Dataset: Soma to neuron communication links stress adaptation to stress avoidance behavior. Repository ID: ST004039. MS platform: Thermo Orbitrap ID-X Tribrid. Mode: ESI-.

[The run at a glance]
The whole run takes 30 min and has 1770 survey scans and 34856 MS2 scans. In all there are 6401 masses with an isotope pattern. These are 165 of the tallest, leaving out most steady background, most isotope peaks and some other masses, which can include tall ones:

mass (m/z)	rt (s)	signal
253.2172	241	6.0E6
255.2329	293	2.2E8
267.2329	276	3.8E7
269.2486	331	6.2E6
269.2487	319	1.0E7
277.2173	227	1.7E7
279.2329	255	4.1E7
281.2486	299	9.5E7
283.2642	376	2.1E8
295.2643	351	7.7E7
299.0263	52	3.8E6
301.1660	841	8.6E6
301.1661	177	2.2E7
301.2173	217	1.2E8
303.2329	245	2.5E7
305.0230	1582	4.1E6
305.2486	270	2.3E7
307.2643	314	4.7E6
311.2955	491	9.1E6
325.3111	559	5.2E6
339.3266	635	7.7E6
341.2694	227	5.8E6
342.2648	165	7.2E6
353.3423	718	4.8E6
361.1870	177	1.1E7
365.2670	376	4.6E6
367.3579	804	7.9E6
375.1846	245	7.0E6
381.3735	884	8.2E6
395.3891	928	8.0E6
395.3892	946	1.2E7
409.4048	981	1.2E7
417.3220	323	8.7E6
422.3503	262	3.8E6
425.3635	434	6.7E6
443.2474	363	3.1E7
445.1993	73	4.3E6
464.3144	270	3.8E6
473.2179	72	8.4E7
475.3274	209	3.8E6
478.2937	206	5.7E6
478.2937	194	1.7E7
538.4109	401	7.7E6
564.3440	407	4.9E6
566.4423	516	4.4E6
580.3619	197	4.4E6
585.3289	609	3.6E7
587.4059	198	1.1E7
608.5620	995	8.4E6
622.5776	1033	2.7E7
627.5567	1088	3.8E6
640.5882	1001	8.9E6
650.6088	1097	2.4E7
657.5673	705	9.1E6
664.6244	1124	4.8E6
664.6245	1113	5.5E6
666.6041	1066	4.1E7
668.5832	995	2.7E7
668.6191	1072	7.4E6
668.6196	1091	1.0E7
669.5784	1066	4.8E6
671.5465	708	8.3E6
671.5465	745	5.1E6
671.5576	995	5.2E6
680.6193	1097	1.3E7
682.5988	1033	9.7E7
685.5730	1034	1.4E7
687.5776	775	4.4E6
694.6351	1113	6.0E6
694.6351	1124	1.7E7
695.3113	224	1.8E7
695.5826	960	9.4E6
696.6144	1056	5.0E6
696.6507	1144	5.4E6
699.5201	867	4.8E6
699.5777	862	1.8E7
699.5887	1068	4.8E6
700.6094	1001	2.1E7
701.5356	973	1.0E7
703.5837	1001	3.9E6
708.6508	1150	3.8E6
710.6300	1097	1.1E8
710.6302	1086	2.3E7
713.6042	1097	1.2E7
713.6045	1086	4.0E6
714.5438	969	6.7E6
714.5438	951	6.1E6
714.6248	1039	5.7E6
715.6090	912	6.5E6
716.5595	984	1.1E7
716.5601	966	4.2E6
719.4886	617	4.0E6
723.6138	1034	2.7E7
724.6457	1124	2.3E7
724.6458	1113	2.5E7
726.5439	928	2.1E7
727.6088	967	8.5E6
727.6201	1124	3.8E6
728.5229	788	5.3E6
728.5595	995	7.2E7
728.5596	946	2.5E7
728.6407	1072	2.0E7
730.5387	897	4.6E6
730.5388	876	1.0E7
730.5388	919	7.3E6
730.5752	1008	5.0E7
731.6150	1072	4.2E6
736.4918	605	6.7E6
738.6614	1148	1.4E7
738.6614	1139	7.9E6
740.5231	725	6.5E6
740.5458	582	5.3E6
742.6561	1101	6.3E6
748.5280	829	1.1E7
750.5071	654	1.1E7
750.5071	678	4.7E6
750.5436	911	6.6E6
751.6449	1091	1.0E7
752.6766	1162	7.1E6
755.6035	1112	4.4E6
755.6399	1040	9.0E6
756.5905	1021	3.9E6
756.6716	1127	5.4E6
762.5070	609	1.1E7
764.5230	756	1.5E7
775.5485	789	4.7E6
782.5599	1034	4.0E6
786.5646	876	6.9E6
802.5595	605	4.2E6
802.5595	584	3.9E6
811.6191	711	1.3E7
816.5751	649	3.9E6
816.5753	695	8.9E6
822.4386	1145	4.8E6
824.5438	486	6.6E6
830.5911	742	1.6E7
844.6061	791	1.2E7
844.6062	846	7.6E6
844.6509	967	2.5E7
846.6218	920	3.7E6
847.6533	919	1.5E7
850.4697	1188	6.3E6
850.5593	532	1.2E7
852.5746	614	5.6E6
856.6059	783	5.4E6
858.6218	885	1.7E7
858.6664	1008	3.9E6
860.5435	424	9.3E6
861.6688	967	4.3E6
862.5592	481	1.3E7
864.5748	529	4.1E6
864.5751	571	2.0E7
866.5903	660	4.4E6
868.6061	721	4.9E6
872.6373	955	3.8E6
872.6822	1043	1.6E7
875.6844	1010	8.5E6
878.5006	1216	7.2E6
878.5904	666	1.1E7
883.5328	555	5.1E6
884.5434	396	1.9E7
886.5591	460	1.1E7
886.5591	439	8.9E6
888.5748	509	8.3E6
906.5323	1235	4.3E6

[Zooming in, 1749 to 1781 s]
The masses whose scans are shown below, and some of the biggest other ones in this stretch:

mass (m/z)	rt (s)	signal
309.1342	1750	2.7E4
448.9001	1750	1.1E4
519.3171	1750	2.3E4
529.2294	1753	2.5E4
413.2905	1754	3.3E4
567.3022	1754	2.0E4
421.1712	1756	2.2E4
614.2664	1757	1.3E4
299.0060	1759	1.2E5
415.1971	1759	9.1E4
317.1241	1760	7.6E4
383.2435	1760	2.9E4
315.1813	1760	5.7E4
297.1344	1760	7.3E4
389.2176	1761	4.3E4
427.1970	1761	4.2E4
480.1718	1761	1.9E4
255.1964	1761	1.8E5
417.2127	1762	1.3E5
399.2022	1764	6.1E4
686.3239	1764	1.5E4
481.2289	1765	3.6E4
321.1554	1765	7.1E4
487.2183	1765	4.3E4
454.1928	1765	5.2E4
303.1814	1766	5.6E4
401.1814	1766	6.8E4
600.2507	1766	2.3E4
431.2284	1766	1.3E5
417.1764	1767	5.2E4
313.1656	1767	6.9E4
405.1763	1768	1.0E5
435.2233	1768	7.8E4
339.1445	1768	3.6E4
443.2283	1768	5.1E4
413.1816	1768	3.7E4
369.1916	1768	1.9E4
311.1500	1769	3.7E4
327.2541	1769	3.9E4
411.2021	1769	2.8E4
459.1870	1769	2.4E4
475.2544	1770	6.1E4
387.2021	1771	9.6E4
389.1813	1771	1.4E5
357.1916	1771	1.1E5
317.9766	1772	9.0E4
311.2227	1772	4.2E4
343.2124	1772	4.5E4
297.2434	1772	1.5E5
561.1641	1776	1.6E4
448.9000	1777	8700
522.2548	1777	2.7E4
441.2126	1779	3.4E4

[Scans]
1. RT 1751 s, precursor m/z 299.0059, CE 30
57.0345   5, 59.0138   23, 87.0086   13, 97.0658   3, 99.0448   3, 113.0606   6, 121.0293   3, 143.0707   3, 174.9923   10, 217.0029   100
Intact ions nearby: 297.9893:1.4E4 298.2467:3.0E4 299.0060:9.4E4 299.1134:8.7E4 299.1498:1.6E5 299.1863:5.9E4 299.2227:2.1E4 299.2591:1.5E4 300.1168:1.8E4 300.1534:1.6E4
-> No confident match or formula. The spectrum may be mixed.

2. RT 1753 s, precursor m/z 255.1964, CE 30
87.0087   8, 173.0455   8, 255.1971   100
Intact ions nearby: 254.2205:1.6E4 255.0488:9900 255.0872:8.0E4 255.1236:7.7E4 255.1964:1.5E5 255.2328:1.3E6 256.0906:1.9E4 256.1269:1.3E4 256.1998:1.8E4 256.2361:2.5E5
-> Ion formula probably C15H27O3-. (p = 0.59) The spectrum may be mixed.
Assigned peaks:
  87.0087 C3H3O3- (C12H24 lost)
  255.1971 C15H27O3- precursor

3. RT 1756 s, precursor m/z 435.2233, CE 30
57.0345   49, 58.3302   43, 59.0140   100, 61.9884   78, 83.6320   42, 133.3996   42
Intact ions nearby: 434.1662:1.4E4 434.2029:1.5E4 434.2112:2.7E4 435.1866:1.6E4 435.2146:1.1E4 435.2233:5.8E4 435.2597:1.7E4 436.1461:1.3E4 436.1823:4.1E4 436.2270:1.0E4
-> Ion formula probably C20H35O10-. Much of the strong signal is not assigned to this ion.

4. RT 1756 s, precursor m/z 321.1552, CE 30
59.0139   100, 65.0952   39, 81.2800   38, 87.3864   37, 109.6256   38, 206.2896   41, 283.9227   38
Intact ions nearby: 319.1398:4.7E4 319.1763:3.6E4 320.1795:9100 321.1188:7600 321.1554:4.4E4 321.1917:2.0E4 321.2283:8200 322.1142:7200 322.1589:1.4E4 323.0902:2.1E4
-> Ion formula C14H25O8-; adduct and structure open. Much of the strong signal is not assigned to this ion.

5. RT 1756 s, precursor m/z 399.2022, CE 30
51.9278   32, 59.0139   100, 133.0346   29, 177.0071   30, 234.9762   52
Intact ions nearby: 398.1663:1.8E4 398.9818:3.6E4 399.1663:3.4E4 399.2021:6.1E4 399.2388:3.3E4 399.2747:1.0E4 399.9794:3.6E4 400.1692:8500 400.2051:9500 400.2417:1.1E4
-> Ion formula probably C20H31O8-. This scan alone may not settle the call. The spectrum may be mixed.

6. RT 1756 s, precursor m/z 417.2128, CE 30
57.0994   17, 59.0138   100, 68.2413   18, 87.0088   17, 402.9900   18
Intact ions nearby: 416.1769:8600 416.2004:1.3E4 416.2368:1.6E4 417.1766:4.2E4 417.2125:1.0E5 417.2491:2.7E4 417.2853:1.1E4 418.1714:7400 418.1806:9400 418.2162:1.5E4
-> Ion formula probably C20H33O9-. (p = 0.76).
Assigned peaks:
  59.0138 C2H3O2-
  87.0088 C3H3O3-

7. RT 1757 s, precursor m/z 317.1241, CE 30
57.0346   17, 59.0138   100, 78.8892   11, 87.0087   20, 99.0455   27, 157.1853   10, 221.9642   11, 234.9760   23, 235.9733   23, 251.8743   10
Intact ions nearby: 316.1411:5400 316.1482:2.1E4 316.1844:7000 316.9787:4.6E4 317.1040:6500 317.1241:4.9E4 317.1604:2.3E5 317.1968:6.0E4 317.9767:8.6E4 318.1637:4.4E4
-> Ion formula probably C14H21O8-. This scan alone may not settle the call. (p = 0.83) The spectrum may be mixed.
Assigned peaks:
  57.0346 C3H5O-
  59.0138 C2H3O2-
  87.0087 C3H3O3-
  99.0455 C5H7O2-

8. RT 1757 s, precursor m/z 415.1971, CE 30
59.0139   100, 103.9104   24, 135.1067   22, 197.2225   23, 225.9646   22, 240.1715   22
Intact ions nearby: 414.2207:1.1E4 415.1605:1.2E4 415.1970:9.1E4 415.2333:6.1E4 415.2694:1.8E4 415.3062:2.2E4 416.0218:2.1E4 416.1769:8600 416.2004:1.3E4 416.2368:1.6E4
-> Ion formula C20H31O9-; adduct and structure open. This scan alone may not settle the call. The spectrum may be mixed.

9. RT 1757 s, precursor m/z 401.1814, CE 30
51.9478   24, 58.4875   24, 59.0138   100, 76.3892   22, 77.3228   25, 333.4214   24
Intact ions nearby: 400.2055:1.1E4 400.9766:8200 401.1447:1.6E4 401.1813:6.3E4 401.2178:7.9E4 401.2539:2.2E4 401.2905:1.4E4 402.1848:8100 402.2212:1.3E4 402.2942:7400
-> Ion formula probably C19H29O9-. This scan alone may not settle the call. Much of the strong signal is not assigned to this ion. The spectrum may be mixed.

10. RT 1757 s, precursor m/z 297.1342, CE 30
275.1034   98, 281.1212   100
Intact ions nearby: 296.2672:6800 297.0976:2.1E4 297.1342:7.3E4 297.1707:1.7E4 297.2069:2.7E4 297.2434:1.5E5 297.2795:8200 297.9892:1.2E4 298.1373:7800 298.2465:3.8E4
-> Ion formula probably C15H21O6-. This scan alone may not settle the call. The spectrum may be mixed.

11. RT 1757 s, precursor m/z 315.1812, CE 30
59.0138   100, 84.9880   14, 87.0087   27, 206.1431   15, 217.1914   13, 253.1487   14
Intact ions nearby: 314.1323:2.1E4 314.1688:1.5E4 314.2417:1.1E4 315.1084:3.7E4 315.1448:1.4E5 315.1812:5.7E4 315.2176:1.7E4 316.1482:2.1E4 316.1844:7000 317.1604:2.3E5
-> Ion formula probably C16H27O6-. (p = 0.65) The spectrum may be mixed.
Assigned peaks:
  59.0138 C2H3O2-
  87.0087 C3H3O3-

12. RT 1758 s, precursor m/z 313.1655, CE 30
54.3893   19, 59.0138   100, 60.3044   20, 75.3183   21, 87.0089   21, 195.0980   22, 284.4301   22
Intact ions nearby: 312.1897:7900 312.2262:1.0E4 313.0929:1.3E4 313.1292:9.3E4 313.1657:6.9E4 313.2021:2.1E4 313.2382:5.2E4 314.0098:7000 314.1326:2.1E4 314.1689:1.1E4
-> Ion formula probably C16H25O6-. (p = 0.89) The spectrum may be mixed.
Assigned peaks:
  59.0138 C2H3O2-
  87.0089 C3H3O3-

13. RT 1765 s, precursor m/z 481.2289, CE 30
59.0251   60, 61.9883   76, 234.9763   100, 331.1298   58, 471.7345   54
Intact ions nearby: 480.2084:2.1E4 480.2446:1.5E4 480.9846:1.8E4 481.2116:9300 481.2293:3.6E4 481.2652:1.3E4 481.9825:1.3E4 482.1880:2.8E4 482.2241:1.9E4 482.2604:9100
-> Ion formula probably C21H37O12-. Another ion of the same compound would help confirm this. Much of the strong signal is not assigned to this ion. The spectrum may be mixed.

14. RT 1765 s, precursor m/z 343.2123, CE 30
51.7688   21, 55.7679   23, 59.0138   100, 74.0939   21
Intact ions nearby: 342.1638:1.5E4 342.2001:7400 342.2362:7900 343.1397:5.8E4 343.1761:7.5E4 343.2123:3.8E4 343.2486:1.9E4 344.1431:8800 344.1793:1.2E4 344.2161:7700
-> Ion formula C18H31O6-; adduct and structure open. This scan alone may not settle the call. (p = 0.96) The spectrum may be mixed.
Assigned peaks:
  59.0138 C2H3O2-

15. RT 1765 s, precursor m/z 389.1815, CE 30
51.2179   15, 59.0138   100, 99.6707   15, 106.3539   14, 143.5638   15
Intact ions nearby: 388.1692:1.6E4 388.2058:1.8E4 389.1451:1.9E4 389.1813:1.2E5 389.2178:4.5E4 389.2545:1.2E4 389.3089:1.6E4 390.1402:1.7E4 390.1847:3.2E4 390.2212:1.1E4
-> Ion formula C18H29O9-; adduct and structure open. This scan alone may not settle the call. (p = 0.96).
Assigned peaks:
  59.0138 C2H3O2-

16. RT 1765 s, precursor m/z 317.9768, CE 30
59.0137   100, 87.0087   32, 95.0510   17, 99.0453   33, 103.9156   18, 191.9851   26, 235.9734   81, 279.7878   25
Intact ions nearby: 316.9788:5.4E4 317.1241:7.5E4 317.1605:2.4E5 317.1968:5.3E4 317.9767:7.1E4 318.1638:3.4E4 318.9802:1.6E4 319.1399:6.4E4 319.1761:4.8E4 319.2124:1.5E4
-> Reads as salt cluster ion (C6H11NO8PNaK-). This scan alone may not settle the call. (p = 0.93) The spectrum may be mixed.

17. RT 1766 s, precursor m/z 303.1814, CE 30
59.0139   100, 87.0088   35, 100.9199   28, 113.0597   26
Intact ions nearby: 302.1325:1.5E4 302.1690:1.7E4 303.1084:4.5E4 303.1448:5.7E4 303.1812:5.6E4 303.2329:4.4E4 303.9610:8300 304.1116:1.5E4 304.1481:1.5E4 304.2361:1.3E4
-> Ion formula probably C15H27O6-. (p = 0.90) The spectrum may be mixed.
Assigned peaks:
  59.0139 C2H3O2-
  87.0088 C3H3O3-

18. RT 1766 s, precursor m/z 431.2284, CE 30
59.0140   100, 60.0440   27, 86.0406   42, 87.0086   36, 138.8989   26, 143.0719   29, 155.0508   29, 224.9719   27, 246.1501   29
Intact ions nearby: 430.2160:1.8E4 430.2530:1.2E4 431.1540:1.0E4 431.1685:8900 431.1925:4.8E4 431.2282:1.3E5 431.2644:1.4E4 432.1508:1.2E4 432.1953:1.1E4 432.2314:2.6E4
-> Ion formula C21H35O9-; adduct and structure open. This scan alone may not settle the call. (p = 0.96).
Assigned peaks:
  59.0140 C2H3O2-
  87.0086 C3H3O3-
  143.0719 C7H11O3-
  155.0508 C11H7O-

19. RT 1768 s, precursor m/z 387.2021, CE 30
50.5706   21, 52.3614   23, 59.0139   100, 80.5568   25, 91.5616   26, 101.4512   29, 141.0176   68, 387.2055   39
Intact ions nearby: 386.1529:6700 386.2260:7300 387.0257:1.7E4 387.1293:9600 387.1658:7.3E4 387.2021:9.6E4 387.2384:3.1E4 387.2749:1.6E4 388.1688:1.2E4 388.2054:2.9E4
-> Ion formula C19H31O8-; adduct and structure open. This scan alone may not settle the call. Much of the strong signal is not assigned to this ion. The spectrum may be mixed.

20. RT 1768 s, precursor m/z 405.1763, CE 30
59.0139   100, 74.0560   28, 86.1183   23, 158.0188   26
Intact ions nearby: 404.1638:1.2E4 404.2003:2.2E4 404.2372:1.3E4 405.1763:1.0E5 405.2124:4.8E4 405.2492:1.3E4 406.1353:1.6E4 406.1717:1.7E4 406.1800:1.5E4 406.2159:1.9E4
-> Ion formula probably C18H29O10-. (p = 0.89).
Assigned peaks:
  59.0139 C2H3O2-

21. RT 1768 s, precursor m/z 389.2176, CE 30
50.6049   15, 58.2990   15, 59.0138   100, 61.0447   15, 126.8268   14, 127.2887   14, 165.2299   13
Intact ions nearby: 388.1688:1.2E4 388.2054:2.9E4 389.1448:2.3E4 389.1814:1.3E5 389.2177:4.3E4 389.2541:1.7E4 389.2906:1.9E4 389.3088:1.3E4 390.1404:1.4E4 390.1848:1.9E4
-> Ion formula probably C19H33O8-. (p = 0.85) The spectrum may be mixed.
Assigned peaks:
  59.0138 C2H3O2-

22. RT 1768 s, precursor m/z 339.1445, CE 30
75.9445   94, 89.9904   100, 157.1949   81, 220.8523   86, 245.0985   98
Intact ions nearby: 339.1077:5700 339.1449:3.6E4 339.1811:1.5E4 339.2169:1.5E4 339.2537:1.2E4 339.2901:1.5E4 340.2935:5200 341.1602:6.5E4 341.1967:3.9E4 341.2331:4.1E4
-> Ion formula probably C17H23O7-. This scan alone may not settle the call. Much of the strong signal is not assigned to this ion. The spectrum may be mixed.

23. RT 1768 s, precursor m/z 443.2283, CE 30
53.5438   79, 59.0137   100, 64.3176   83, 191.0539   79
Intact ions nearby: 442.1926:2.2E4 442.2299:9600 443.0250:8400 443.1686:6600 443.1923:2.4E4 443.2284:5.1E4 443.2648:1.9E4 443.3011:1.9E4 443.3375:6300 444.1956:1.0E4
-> Ion formula probably C22H35O9-. Another ion of the same compound would help confirm this. Much of the strong signal is not assigned to this ion. The spectrum may be mixed.

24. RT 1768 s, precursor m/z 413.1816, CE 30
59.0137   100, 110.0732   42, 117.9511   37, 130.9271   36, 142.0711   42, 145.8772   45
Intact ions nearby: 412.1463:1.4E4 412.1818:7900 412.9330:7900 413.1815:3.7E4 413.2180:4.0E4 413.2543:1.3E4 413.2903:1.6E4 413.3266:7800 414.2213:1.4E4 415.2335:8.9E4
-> Ion formula probably C20H29O9-. This scan alone may not settle the call. Much of the strong signal is not assigned to this ion. The spectrum may be mixed.

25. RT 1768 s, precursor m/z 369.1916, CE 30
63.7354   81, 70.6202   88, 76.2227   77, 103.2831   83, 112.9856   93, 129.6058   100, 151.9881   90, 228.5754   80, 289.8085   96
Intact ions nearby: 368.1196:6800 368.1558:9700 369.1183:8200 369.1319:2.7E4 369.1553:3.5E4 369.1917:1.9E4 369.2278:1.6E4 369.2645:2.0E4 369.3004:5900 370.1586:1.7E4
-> Ion formula probably C19H29O7-. Another ion of the same compound would help confirm this. Much of the strong signal is not assigned to this ion. The spectrum may be mixed.

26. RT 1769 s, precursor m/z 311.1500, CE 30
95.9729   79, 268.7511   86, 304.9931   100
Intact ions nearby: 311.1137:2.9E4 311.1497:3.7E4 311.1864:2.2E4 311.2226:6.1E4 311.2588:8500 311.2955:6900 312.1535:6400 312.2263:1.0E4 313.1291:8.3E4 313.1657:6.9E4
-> Ion formula probably C16H23O6-. Another ion of the same compound would help confirm this. The spectrum may be mixed.

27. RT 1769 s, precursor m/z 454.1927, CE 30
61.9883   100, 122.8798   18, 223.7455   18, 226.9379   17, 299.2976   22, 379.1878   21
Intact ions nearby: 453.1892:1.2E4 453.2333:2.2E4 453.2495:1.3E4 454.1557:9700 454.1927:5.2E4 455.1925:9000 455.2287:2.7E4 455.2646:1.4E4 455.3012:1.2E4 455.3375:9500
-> Ion formula probably C18H32NO12-. This scan alone may not settle the call. (p = 0.71)

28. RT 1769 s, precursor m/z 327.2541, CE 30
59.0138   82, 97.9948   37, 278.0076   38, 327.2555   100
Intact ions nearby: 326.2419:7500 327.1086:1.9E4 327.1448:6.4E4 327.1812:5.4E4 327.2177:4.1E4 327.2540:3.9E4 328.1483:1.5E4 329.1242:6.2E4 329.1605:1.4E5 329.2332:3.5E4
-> Ion formula probably C19H35O4-. (p = 0.88) The spectrum may be mixed.
Assigned peaks:
  59.0138 C2H3O2-
  327.2555 C19H35O4- precursor

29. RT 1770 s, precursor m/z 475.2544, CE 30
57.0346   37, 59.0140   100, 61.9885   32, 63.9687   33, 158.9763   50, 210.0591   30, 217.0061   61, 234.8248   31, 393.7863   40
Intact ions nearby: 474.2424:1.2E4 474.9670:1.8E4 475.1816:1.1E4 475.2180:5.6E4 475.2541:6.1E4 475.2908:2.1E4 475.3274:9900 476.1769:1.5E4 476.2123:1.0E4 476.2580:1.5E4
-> Ion formula probably C23H39O10-. Much of the strong signal is not assigned to this ion. The spectrum may be mixed.

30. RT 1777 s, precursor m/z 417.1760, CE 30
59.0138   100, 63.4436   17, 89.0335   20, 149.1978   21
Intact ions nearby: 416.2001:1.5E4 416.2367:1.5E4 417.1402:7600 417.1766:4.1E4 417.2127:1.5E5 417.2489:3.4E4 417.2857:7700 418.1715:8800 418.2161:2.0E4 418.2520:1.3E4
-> Ion formula probably C19H29O10-. (p = 0.85) The spectrum may be mixed.
Assigned peaks:
  59.0138 C2H3O2-

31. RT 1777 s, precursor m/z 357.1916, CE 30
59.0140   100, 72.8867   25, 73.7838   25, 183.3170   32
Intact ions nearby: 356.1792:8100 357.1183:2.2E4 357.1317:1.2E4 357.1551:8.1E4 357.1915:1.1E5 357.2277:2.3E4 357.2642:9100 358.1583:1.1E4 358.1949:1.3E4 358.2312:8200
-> Ion formula C18H29O7-; adduct and structure open. This scan alone may not settle the call. (p = 0.97) The spectrum may be mixed.
Assigned peaks:
  59.0140 C2H3O2-

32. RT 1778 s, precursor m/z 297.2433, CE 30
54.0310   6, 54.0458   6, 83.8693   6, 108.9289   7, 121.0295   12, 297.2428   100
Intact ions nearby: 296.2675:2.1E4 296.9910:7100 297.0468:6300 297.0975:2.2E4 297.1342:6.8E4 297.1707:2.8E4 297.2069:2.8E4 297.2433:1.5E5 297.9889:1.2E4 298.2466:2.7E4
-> Ion formula probably C18H33O3-. The spectrum may be mixed.

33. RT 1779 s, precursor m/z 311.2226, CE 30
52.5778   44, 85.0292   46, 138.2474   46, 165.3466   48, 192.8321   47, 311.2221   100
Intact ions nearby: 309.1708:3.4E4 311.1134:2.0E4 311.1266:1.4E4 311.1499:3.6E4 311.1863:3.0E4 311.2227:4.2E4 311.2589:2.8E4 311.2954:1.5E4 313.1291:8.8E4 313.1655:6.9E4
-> Ion formula probably C18H31O4-. Another ion of the same compound would help confirm this. Much of the strong signal is not assigned to this ion. The spectrum may be mixed.

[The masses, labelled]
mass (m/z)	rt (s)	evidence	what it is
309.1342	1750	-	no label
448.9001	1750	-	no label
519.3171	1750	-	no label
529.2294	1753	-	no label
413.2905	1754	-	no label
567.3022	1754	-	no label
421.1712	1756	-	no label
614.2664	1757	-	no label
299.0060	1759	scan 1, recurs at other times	no label (perhaps background, or a peak's tail)
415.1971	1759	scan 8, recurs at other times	probably C20H31O9- (the spectrum may be mixed) (perhaps background, or a peak's tail)
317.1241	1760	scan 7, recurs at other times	tentatively C14H21O8- (the spectrum may be mixed) (perhaps background, or a peak's tail)
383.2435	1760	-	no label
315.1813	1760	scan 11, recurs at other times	tentatively C16H27O6- (the spectrum may be mixed) (perhaps background, or a peak's tail)
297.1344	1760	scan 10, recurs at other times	tentatively C15H21O6- (the spectrum may be mixed) (perhaps background, or a peak's tail)
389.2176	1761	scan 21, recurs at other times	tentatively C19H33O8- (the spectrum may be mixed) (perhaps background, or a peak's tail)
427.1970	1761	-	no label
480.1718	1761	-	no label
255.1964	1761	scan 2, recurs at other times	tentatively C15H27O3- (the spectrum may be mixed) (perhaps background, or a peak's tail)
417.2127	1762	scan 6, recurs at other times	tentatively C20H33O9- (perhaps background, or a peak's tail)
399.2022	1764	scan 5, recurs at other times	tentatively C20H31O8- (the spectrum may be mixed) (perhaps background, or a peak's tail)
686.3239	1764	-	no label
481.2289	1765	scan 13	tentatively C21H37O12- (the spectrum may be mixed)
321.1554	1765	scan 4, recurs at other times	probably C14H25O8- (the spectrum may be mixed) (perhaps background, or a peak's tail)
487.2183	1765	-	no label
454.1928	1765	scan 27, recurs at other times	tentatively C18H32NO12- (perhaps background, or a peak's tail)
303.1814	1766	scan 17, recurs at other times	tentatively C15H27O6- (the spectrum may be mixed) (perhaps background, or a peak's tail)
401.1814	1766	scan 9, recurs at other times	tentatively C19H29O9- (the spectrum may be mixed) (perhaps background, or a peak's tail)
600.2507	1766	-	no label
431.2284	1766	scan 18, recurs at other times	probably C21H35O9- (perhaps background, or a peak's tail)
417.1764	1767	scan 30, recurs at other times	tentatively C19H29O10- (the spectrum may be mixed) (perhaps background, or a peak's tail)
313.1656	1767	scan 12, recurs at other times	tentatively C16H25O6- (the spectrum may be mixed) (perhaps background, or a peak's tail)
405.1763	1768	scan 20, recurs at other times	tentatively C18H29O10- (perhaps background, or a peak's tail)
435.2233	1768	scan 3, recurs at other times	tentatively C20H35O10- (the spectrum may be mixed) (perhaps background, or a peak's tail)
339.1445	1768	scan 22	tentatively C17H23O7- (the spectrum may be mixed)
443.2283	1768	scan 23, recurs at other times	tentatively C22H35O9- (the spectrum may be mixed) (perhaps background, or a peak's tail)
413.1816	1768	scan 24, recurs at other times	tentatively C20H29O9- (the spectrum may be mixed) (perhaps background, or a peak's tail)
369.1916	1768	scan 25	tentatively C19H29O7- (the spectrum may be mixed)
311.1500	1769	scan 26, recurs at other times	tentatively C16H23O6- (the spectrum may be mixed) (perhaps background, or a peak's tail)
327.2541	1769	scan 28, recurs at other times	tentatively C19H35O4- (the spectrum may be mixed) (perhaps background, or a peak's tail)
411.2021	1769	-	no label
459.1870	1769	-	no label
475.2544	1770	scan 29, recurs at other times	tentatively C23H39O10- (the spectrum may be mixed) (perhaps background, or a peak's tail)
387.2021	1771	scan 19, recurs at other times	probably C19H31O8- (the spectrum may be mixed) (perhaps background, or a peak's tail)
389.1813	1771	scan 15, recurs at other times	probably C18H29O9- (perhaps background, or a peak's tail)
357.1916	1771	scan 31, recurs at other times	probably C18H29O7- (the spectrum may be mixed) (perhaps background, or a peak's tail)
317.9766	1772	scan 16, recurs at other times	probably a salt cluster ion (perhaps background, or a peak's tail)
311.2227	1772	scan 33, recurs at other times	tentatively C18H31O4- (the spectrum may be mixed) (perhaps background, or a peak's tail)
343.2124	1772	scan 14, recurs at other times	probably C18H31O6- (the spectrum may be mixed) (perhaps background, or a peak's tail)
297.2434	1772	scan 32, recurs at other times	tentatively C18H33O3- (the spectrum may be mixed) (perhaps background, or a peak's tail)
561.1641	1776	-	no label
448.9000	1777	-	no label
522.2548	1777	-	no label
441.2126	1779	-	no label